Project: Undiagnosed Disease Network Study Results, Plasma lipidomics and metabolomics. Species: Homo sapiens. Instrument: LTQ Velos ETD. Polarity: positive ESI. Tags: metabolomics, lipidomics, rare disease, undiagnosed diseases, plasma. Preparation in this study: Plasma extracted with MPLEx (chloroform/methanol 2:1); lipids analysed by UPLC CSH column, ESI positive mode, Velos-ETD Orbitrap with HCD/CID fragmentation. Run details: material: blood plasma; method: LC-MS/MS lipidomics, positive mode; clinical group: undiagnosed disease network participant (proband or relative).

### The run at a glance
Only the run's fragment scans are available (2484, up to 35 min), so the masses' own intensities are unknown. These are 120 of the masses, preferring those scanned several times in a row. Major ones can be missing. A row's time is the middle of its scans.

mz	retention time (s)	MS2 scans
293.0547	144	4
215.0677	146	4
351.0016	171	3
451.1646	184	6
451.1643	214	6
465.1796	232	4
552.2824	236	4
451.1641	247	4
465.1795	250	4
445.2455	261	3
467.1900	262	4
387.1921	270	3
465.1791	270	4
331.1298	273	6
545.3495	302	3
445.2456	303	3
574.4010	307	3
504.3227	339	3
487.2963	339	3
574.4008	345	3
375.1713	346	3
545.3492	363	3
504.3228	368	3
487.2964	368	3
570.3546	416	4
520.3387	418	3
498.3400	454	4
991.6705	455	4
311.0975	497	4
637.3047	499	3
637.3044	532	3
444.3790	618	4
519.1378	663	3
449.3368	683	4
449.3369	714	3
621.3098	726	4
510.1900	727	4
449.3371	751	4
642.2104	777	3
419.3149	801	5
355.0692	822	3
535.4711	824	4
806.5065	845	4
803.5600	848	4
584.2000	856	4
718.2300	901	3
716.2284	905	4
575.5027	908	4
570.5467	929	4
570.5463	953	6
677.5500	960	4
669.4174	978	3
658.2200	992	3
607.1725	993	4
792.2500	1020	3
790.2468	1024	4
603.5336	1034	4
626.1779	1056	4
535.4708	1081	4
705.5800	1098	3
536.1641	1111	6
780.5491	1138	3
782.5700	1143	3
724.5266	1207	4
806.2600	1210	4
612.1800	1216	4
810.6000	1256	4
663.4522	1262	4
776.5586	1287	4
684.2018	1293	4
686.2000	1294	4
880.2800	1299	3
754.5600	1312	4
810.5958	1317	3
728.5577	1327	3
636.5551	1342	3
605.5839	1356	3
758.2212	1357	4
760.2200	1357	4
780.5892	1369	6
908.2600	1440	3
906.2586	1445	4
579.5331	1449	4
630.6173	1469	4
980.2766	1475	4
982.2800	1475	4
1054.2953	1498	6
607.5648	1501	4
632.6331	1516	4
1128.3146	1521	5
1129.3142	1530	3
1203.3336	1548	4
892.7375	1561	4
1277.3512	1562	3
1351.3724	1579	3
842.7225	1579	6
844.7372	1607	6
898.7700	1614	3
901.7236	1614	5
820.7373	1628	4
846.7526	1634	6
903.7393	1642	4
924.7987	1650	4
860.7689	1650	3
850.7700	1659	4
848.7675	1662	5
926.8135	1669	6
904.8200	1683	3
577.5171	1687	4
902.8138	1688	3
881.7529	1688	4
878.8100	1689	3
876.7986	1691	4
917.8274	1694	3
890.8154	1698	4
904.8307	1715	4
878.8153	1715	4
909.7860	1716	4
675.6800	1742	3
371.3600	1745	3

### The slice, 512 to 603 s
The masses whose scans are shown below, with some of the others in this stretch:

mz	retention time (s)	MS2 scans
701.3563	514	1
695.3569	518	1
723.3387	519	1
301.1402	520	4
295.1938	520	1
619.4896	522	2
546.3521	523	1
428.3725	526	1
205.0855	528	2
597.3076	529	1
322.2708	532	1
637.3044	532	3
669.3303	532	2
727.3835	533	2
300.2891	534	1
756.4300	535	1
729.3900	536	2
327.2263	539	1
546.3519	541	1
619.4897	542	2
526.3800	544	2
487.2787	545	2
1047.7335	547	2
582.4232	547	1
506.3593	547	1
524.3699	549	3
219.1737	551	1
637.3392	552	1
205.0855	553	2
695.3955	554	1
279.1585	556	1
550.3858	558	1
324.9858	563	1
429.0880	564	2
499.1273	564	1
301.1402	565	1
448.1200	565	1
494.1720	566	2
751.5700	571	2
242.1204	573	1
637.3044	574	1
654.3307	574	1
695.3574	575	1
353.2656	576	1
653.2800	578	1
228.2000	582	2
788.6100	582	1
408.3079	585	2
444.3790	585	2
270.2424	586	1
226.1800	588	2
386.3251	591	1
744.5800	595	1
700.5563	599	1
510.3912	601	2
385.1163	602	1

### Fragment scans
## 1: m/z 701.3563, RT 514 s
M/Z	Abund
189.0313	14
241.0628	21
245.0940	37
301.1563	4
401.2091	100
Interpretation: Best ion formula, uncertain: C35H59O10P2+. Estimated probability 0.75.
Assigned peaks: m/z 401.2091 C20H34O6P+; m/z 245.0940 C11H18O4P+; m/z 241.0628 C11H14O4P+; m/z 189.0313 C7H10O4P+

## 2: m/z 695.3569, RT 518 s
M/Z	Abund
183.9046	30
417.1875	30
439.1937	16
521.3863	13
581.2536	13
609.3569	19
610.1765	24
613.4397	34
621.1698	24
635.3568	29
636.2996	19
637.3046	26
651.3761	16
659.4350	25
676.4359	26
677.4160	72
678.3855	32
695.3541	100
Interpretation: Neutral losses: C3H2O3 to 609.3569. No formula scored well. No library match.

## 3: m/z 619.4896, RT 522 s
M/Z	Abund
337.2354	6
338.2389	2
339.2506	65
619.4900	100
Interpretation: Best ion formula, uncertain: C36H68NaO6+. A better scan would help confirm this. Estimated probability 0.88.
Assigned peaks: m/z 619.4900 C36H68NaO6+ (precursor); m/z 339.2506 C18H36NaO4+; m/z 337.2354 C18H34NaO4+

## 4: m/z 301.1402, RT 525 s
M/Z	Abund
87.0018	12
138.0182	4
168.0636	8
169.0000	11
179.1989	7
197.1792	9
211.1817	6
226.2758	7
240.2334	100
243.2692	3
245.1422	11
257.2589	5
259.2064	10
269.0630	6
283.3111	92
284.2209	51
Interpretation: Composition C16H22NaO4+; not identified further. Another ion of the same compound would help confirm this.

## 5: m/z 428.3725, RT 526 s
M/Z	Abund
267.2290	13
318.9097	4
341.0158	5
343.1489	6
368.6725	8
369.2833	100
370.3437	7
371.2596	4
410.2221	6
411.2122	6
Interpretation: Best ion formula, uncertain: C25H50NO4+. Some main peaks are unassigned, so the spectrum may be mixed.

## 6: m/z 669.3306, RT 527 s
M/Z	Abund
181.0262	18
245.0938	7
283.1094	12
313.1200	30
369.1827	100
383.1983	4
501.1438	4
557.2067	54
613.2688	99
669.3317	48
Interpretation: Neutral losses: C4H8 to 613.2688. Tentative formulas, best first: C34H55O9P2+ 0.19. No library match.

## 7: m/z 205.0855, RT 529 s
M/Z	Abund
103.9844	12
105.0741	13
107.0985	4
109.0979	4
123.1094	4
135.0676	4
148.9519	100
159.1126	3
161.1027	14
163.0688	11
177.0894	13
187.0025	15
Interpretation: Best ion formula, uncertain: C12H13O3+. A better scan would help confirm this. Some main peaks are unassigned, so the spectrum may be mixed.

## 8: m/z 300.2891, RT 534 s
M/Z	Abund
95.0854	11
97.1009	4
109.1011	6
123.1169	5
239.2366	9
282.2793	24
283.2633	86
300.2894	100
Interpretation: Likely Palmitoylethanolamide, CCCCCCCCCCCCCCCC(=O)NCCO or a close isomer (C18H37NO2, [M+H]+). Estimated probability 0.75. Class: Organonitrogen compounds.
Assigned peaks: m/z 300.2894 C18H38NO2+ (precursor); m/z 283.2633 C18H35O2+ loss of NH3; m/z 282.2793 C18H36NO+ loss of H2O; m/z 239.2366 C16H31O+ loss of C2H7NO; m/z 123.1169 C9H15+; m/z 109.1011 C8H13+; m/z 97.1009 C7H13+; m/z 95.0854 C7H11+

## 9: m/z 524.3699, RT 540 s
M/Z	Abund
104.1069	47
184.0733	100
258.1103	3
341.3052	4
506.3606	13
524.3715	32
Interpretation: LPC 18:0, C26H54NO7P, [M+H]+; lysophosphatidylcholine by its class-specific fragments. The spectrum gives chain length, not branching or attachment site.
Assigned peaks: m/z 524.3715 C26H55NO7P+ (precursor); m/z 506.3606 C26H53NO6P+ loss of H2O; m/z 184.0733 C5H15NO4P+; m/z 104.1069 C5H14NO+

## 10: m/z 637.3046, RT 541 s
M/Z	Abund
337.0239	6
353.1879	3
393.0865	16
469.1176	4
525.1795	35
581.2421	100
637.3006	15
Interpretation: Neutral losses: C4H8 to 581.2421. Tentative formulas, best first: C33H51O8P2+ 0.27. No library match.

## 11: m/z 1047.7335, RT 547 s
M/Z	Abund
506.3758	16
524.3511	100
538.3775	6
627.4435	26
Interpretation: Elutes with scan 9, and the two masses fit one molecule, C26H54NO7P, as [M+H]+ there and [2M+H]+ here. That would make the ion C52H109N2O14P2+.

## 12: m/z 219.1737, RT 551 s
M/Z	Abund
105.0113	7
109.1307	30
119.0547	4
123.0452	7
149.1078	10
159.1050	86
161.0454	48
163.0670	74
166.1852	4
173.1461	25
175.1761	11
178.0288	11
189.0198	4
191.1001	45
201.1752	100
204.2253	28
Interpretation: Best ion formula, uncertain: C15H23O+. A better scan would help confirm this. Some main peaks are unassigned, so the spectrum may be mixed.

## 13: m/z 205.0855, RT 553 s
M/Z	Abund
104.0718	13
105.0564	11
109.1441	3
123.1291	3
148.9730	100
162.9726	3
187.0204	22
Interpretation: Best ion formula, uncertain: C12H13O3+. A better scan would help confirm this. Some main peaks are unassigned, so the spectrum may be mixed.

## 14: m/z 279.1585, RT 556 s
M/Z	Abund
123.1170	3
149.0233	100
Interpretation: [M+H]+ of C16H22O4; a weak lead is Dibutyl phthalate, CCCCOC(=O)c1ccccc1C(=O)OCCCC or something close to it. Estimated probability 0.52. Class: Benzene and substituted derivatives.
Assigned peaks: m/z 149.0233 C8H5O3+

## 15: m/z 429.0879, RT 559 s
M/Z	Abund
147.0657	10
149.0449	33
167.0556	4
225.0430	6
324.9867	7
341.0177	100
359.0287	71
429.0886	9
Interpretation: Reads as siloxane background ion. Estimated probability 0.95.

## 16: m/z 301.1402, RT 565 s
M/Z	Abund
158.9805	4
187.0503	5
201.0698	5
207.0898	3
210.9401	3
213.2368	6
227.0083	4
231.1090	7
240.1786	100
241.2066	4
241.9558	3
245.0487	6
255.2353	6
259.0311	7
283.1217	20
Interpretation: Best ion formula, uncertain: C16H22NaO4+. A better scan would help confirm this.

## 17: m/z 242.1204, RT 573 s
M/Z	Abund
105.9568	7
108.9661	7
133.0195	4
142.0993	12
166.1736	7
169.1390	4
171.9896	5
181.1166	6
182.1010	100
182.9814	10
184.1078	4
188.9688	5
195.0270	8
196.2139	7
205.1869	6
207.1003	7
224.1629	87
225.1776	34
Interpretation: Best ion formula, uncertain: C12H20NO2S+. A better scan would help confirm this. Some main peaks are unassigned, so the spectrum may be mixed.

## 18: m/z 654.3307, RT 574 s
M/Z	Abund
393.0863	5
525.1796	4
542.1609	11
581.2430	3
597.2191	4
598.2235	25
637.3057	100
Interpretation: Best ion formula, uncertain: C33H54NO8P2+. The call may need more than this one scan. Estimated probability 0.69.
Assigned peaks: m/z 637.3057 C33H51O8P2+ loss of NH3; m/z 525.1796 C25H35O8P2+; m/z 393.0863 C15H23O8P2+
Candidates for C33H50O8P2 [M+NH4]+, with the chance of each: 0.34 CC(C)(C)c1ccc(OP2(=O)OCC3(CO2)COP(=O)(Oc2ccc(C(C)(C)C)cc2C(C)(C)C)OC3)c(C(C)(C)C)c1; 0.66 something else

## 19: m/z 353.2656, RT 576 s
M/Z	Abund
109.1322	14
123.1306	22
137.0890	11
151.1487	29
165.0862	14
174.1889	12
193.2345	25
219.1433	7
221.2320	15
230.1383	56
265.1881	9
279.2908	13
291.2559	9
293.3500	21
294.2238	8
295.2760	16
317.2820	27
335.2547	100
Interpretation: Neutral losses: H2O to 335.2547. Fragments with one fitting formula: 151.1487 C11H19+. No formula scored well. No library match.

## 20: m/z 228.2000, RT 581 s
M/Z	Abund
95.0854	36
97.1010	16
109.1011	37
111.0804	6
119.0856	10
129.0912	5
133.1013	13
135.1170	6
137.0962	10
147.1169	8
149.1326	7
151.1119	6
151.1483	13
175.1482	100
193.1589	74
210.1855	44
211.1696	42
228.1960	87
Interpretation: No formula scored well. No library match.

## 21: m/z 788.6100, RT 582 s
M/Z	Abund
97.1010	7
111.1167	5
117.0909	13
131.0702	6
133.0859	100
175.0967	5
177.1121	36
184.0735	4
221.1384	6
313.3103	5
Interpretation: [M+NH4]+ of C40H82O13; a weak lead is CCCCCCCCCCCCCCCCOCCOCCOCCOCCOCCOCCOCCOCCOCCOCCOCCOCCO or something close to it. Estimated probability 0.58. Class: Organooxygen compounds.
Assigned peaks: m/z 313.3103 C20H41O2+; m/z 221.1384 C10H21O5+; m/z 177.1121 C8H17O4+; m/z 175.0967 C8H15O4+; m/z 133.0859 C6H13O3+; m/z 131.0702 C6H11O3+; m/z 117.0909 C6H13O2+; m/z 111.1167 C8H15+; m/z 97.1010 C7H13+

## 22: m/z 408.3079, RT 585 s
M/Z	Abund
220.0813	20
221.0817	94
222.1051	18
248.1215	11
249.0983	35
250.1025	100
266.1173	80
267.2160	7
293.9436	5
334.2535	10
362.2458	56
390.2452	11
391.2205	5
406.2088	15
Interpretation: Best ion formula, uncertain: C22H43NNaO4+. Another ion of the same compound would help confirm this. Some main peaks are unassigned, so the spectrum may be mixed.

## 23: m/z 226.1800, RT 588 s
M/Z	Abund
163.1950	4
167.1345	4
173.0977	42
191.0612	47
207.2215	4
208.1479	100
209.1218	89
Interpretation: Composition C13H24NO2+; not identified further. A better scan would help confirm this. Some main peaks are unassigned, so the spectrum may be mixed.

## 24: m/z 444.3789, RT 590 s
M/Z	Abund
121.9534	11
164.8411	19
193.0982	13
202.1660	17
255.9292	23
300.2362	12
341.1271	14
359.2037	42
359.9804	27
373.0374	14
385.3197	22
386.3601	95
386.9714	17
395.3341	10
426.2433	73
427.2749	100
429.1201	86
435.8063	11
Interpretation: Best ion formula, uncertain: C24H50N3O4+. A better scan would help confirm this. Some main peaks are unassigned, so the spectrum may be mixed.

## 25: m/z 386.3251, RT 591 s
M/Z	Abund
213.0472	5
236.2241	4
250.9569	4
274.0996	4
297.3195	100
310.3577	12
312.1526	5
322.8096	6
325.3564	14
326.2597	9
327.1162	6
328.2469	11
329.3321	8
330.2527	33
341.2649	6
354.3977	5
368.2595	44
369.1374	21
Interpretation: Best ion formula, uncertain: C22H44NO4+. Some main peaks are unassigned, so the spectrum may be mixed.

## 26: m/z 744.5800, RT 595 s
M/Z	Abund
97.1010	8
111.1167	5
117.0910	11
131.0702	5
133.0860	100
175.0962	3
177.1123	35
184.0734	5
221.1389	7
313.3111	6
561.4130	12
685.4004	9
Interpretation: [M+NH4]+ of C38H78O12; a weak lead is CCCCCCCCCCCCCCCCOCCOCCOCCOCCOCCOCCOCCOCCOCCOCCOCCO or something close to it. Estimated probability 0.61. Class: Organooxygen compounds.
Assigned peaks: m/z 313.3111 C20H41O2+; m/z 221.1389 C10H21O5+; m/z 177.1123 C8H17O4+; m/z 133.0860 C6H13O3+; m/z 131.0702 C6H11O3+; m/z 117.0910 C6H13O2+; m/z 111.1167 C8H15+; m/z 97.1010 C7H13+

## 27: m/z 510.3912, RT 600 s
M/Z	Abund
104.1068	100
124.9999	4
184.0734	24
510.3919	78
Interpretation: Probably LPC O-18:0, C26H56NO6P, as [M+H]+. Estimated probability 0.76.
Assigned peaks: m/z 510.3919 C26H57NO6P+ (precursor); m/z 184.0734 C5H15NO4P+; m/z 124.9999 C2H6O4P+; m/z 104.1068 C5H14NO+

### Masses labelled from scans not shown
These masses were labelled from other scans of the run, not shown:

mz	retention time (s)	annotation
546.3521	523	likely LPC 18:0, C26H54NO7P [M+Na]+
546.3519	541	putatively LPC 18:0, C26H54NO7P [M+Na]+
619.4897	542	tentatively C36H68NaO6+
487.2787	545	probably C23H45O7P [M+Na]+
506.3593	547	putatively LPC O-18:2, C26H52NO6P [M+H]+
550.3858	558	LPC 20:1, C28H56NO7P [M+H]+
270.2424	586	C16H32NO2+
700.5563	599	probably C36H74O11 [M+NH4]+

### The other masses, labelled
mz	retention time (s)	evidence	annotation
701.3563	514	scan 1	tentatively C35H59O10P2+
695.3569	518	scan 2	no label
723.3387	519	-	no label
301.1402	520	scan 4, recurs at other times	probably C16H22NaO4+ (perhaps background, or a peak's tail)
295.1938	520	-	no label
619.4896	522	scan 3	tentatively C36H68NaO6+
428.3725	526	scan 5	tentatively C25H50NO4+ (the spectrum may be mixed)
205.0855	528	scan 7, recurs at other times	tentatively C12H13O3+ (the spectrum may be mixed) (perhaps background, or a peak's tail)
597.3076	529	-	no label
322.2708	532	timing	probably [M+Na]+ of the molecule that gives 300.2891 (likely Palmitoylethanolamide or an isomer)
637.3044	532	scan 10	no label
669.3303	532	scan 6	no label
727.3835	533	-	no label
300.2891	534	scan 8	likely Palmitoylethanolamide or an isomer, C18H37NO2 [M+H]+
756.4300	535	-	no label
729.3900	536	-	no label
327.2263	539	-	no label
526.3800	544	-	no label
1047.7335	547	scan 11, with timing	probably [2M+H]+ of the molecule that gives 524.3699 (LPC 18:0)
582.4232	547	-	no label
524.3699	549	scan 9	LPC 18:0, C26H54NO7P [M+H]+
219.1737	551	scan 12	tentatively C15H23O+ (the spectrum may be mixed)
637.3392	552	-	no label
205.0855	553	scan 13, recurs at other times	tentatively C12H13O3+ (the spectrum may be mixed) (perhaps background, or a peak's tail)
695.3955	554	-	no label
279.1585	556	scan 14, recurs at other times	tentatively Dibutyl phthalate or an isomer, C16H22O4 [M+H]+, usually a lab contaminant (perhaps background, or a peak's tail)
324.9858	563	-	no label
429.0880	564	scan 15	probably a siloxane background ion
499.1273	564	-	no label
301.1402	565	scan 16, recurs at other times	tentatively C16H22NaO4+ (perhaps background, or a peak's tail)
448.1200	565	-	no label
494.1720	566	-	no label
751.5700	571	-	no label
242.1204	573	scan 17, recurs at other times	tentatively C12H20NO2S+ (the spectrum may be mixed) (perhaps background, or a peak's tail)
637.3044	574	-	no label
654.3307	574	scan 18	tentatively C33H54NO8P2+
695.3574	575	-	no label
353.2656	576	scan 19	no label
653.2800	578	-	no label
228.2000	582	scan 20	no label
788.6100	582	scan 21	tentatively CCCCCCCCCCCCCCCCOCCOCCOCCOCCOCCOCCOCCOCCOCCOCCOCCOCCO or an isomer, C40H82O13 [M+NH4]+, usually a lab contaminant
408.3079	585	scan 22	tentatively C22H43NNaO4+ (the spectrum may be mixed)
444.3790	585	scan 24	tentatively C24H50N3O4+ (the spectrum may be mixed)
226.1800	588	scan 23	probably C13H24NO2+ (the spectrum may be mixed)
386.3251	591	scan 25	tentatively C22H44NO4+ (the spectrum may be mixed)
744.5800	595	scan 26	tentatively CCCCCCCCCCCCCCCCOCCOCCOCCOCCOCCOCCOCCOCCOCCOCCOCCO or an isomer, C38H78O12 [M+NH4]+, usually a lab contaminant
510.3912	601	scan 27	likely LPC O-18:0, C26H56NO6P [M+H]+
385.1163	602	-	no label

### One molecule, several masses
- At 534 s, 2 masses probably come from one molecule, likely Palmitoylethanolamide or an isomer (C18H37NO2): 300.2891 [M+H]+ and 322.2708 [M+Na]+.
- At 549 s, 2 masses probably come from one molecule, LPC 18:0 (C26H54NO7P): 524.3699 [M+H]+ and 1047.7335 [2M+H]+.